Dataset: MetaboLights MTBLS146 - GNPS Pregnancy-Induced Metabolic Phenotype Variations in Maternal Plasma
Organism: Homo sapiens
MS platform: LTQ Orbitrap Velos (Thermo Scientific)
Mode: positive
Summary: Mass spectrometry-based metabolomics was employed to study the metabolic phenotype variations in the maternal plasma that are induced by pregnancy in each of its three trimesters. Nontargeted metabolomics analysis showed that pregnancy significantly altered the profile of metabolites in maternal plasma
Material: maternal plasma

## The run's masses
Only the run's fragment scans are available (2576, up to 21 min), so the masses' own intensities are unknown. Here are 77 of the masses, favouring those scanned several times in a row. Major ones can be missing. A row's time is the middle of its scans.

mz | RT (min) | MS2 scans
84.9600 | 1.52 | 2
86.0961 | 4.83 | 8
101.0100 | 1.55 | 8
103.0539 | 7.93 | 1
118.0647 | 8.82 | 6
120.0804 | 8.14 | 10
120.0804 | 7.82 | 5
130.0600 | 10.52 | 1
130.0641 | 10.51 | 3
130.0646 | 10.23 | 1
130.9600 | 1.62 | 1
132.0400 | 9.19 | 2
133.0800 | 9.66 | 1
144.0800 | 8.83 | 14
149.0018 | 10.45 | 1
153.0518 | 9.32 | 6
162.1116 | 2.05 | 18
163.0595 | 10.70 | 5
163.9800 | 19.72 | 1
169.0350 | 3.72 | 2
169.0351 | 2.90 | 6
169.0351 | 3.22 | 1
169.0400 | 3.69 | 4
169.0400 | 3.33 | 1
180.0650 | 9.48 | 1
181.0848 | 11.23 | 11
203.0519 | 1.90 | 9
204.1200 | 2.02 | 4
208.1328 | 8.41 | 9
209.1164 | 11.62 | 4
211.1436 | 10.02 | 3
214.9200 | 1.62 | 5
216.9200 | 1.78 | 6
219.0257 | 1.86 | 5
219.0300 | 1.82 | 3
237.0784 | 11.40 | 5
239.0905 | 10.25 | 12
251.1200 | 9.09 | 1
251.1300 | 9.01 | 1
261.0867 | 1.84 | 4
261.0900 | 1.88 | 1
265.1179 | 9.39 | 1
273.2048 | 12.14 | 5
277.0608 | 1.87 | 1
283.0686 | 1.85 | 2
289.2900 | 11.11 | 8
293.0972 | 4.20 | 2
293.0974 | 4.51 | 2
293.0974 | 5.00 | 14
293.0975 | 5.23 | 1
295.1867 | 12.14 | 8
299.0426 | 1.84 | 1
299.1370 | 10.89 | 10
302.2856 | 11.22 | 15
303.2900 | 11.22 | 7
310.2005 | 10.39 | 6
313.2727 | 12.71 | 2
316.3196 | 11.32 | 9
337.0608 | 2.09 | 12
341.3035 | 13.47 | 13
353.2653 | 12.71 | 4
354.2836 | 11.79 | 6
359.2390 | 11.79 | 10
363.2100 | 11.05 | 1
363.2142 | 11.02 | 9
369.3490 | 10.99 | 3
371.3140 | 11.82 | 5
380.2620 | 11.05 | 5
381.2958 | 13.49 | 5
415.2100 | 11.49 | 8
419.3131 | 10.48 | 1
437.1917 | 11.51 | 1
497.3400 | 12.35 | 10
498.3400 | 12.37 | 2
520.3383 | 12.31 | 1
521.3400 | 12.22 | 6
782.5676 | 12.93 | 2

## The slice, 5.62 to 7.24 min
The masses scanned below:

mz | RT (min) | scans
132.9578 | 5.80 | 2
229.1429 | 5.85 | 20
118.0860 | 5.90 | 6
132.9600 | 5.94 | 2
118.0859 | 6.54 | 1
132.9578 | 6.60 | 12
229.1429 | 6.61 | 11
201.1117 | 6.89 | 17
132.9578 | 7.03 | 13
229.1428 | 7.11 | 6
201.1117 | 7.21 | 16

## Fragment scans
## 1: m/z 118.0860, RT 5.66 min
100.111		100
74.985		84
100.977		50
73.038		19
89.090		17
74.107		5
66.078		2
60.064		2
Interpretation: Best ion formula, uncertain: C5H12NO2+. Much of the strong signal is not assigned to this ion.

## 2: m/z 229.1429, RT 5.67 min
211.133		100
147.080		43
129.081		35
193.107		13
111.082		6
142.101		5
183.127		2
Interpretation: Likely formula C12H20O4 ([M+H]+, ion C12H21O4+). Estimated probability 0.72.
Annotated peaks:
- 147.080 = C10H11O+
- 211.133 = C12H19O3+ (H2O lost)

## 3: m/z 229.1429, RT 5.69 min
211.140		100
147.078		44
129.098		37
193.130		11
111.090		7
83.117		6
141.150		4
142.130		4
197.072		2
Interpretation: Best ion formula, uncertain: C12H21O4+. This scan alone may not settle the call. Much of the strong signal is not assigned to this ion.

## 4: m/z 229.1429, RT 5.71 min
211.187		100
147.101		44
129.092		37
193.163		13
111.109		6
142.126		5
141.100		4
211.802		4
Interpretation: Best ion formula, uncertain: C12H21O4+. This scan alone may not settle the call. Much of the strong signal is not assigned to this ion.

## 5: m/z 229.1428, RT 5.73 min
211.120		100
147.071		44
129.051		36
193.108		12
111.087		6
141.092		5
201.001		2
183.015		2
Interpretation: Best ion formula, uncertain: C12H21O4+. This scan alone may not settle the call. Much of the strong signal is not assigned to this ion.

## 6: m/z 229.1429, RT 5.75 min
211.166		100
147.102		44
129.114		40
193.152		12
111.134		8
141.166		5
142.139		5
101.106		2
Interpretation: Ion formula C12H21O4+; adduct and structure open. This scan alone may not settle the call. Much of the strong signal is not assigned to this ion.

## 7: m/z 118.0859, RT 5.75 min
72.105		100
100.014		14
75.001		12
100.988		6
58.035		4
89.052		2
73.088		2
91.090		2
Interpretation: Best ion formula, uncertain: C5H12NO2+. This scan alone may not settle the call. Much of the strong signal is not assigned to this ion.

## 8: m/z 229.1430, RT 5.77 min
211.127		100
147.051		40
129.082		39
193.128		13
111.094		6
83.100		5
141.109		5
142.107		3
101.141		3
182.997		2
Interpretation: Best ion formula, uncertain: C12H21O4+. This scan alone may not settle the call. Much of the strong signal is not assigned to this ion.

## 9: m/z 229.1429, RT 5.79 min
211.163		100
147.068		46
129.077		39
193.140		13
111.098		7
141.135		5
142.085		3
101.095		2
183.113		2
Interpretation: Best ion formula, uncertain: C12H21O4+. This scan alone may not settle the call. Much of the strong signal is not assigned to this ion.

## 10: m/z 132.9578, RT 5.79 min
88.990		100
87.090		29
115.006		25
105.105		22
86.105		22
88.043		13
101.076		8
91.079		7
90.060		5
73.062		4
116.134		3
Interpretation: Likely inorganic or metal-containing ion. This scan alone may not settle the call. Estimated probability 0.61.

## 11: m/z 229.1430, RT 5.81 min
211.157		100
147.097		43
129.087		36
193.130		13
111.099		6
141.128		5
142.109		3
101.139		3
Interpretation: Best ion formula, uncertain: C12H21O4+. This scan alone may not settle the call. Much of the strong signal is not assigned to this ion.

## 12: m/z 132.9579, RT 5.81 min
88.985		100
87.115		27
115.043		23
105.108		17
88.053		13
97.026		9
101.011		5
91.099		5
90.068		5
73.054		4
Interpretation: Likely inorganic or metal-containing ion. This scan alone may not settle the call. Estimated probability 0.69.

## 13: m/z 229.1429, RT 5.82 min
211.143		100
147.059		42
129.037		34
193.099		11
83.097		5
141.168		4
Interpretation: Best ion formula, uncertain: C12H21O4+. This scan alone may not settle the call. Much of the strong signal is not assigned to this ion.

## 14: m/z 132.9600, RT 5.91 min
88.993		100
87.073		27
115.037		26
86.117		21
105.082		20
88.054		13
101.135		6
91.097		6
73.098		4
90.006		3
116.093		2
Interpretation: Likely inorganic or metal-containing ion. This scan alone may not settle the call. Estimated probability 0.78.

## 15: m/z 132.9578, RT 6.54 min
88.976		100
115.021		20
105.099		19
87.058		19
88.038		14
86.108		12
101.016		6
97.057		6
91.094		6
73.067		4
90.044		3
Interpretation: Likely inorganic or metal-containing ion. This scan alone may not settle the call. Estimated probability 0.64.

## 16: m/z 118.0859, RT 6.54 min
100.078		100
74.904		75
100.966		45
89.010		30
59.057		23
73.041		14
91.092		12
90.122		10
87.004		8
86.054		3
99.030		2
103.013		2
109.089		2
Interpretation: Best ion formula, uncertain: C5H12NO2+. This scan alone may not settle the call. Much of the strong signal is not assigned to this ion.

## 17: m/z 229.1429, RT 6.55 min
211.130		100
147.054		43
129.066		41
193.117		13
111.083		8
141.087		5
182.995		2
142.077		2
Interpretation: Best ion formula, uncertain: C12H21O4+. This scan alone may not settle the call.

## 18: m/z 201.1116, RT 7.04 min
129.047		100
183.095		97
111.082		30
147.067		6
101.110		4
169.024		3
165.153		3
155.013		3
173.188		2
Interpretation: Best ion formula, uncertain: C10H17O4+. This scan alone may not settle the call. Much of the strong signal is not assigned to this ion.

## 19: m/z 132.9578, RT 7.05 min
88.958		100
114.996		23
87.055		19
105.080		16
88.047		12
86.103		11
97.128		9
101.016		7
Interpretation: Likely inorganic or metal-containing ion. This scan alone may not settle the call. Estimated probability 0.66.

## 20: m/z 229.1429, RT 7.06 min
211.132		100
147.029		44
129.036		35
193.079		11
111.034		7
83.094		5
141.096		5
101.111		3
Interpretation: Likely formula C12H20O4 ([M+H]+, ion C12H21O4+). This scan alone may not settle the call. Estimated probability 0.71.
Annotated peaks:
- 211.132 = C12H19O3+ (H2O lost)

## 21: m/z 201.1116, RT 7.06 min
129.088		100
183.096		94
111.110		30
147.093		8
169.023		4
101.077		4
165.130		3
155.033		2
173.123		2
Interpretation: Best ion formula, uncertain: C10H17O4+. This scan alone may not settle the call. Much of the strong signal is not assigned to this ion.

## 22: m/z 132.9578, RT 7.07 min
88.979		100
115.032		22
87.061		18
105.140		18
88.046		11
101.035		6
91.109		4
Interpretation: Likely inorganic or metal-containing ion. Estimated probability 0.80.

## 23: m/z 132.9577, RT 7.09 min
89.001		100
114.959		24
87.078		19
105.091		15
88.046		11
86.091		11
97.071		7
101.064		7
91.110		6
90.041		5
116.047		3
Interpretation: Likely inorganic or metal-containing ion. This scan alone may not settle the call. Estimated probability 0.70.

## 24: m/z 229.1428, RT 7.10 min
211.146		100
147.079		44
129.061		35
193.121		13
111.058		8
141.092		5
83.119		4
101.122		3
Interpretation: Best ion formula, uncertain: C12H21O4+. This scan alone may not settle the call. Much of the strong signal is not assigned to this ion.

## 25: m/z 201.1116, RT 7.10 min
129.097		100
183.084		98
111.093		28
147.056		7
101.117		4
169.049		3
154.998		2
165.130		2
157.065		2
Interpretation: Best ion formula, uncertain: C10H17O4+. This scan alone may not settle the call. Much of the strong signal is not assigned to this ion.

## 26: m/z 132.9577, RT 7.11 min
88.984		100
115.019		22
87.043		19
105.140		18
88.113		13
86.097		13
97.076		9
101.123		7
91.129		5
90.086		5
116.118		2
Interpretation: Likely inorganic or metal-containing ion. This scan alone may not settle the call. Estimated probability 0.72.

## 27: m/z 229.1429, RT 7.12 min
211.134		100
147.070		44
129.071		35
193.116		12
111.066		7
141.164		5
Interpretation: Likely formula C12H20O4 ([M+H]+, ion C12H21O4+). Estimated probability 0.73.
Annotated peaks:
- 129.071 = C10H9+
- 141.164 = C10H21+ (C2O4 lost)
- 211.134 = C12H19O3+ (H2O lost)

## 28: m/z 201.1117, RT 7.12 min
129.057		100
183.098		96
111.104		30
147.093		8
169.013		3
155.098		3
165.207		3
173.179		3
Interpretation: Best ion formula, uncertain: C10H17O4+. This scan alone may not settle the call. Much of the strong signal is not assigned to this ion.

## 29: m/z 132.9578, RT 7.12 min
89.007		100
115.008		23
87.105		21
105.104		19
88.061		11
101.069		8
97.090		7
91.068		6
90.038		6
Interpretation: Likely inorganic or metal-containing ion. This scan alone may not settle the call. Estimated probability 0.62.

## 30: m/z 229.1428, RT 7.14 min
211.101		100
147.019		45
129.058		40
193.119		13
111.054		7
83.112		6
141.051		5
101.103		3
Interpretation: Best ion formula, uncertain: C12H21O4+. This scan alone may not settle the call. Much of the strong signal is not assigned to this ion.

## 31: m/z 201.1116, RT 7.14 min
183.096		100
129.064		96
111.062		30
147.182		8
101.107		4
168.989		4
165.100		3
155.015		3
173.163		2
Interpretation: Best ion formula, uncertain: C10H17O4+. This scan alone may not settle the call. Much of the strong signal is not assigned to this ion.

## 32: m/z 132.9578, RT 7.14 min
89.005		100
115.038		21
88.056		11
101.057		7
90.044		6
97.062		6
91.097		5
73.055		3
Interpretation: Likely inorganic or metal-containing ion. This scan alone may not settle the call. Estimated probability 0.61.

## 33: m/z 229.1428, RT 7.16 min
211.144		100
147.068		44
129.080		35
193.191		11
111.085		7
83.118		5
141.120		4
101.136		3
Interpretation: Best ion formula, uncertain: C12H21O4+. This scan alone may not settle the call. Much of the strong signal is not assigned to this ion.

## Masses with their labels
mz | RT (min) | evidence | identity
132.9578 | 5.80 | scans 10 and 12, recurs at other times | probably an inorganic or metal-containing ion (perhaps background, or a peak's tail)
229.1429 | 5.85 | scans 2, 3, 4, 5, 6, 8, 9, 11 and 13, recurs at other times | probably C12H20O4 [M+H]+ (perhaps background, or a peak's tail)
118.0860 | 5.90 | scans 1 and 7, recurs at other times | tentatively C5H12NO2+ (the spectrum may be mixed) (perhaps background, or a peak's tail)
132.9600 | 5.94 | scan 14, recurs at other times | probably an inorganic or metal-containing ion (perhaps background, or a peak's tail)
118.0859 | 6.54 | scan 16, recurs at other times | tentatively C5H12NO2+ (the spectrum may be mixed) (perhaps background, or a peak's tail)
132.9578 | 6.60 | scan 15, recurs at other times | probably an inorganic or metal-containing ion (perhaps background, or a peak's tail)
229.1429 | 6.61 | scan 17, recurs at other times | tentatively C12H21O4+ (perhaps background, or a peak's tail)
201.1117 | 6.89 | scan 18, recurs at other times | tentatively C10H17O4+ (the spectrum may be mixed) (perhaps background, or a peak's tail)
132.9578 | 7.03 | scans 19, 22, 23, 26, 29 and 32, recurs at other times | probably an inorganic or metal-containing ion (perhaps background, or a peak's tail)
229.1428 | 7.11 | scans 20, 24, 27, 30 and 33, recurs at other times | probably C12H20O4 [M+H]+ (perhaps background, or a peak's tail)
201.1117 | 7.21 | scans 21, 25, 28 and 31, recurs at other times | tentatively C10H17O4+ (the spectrum may be mixed) (perhaps background, or a peak's tail)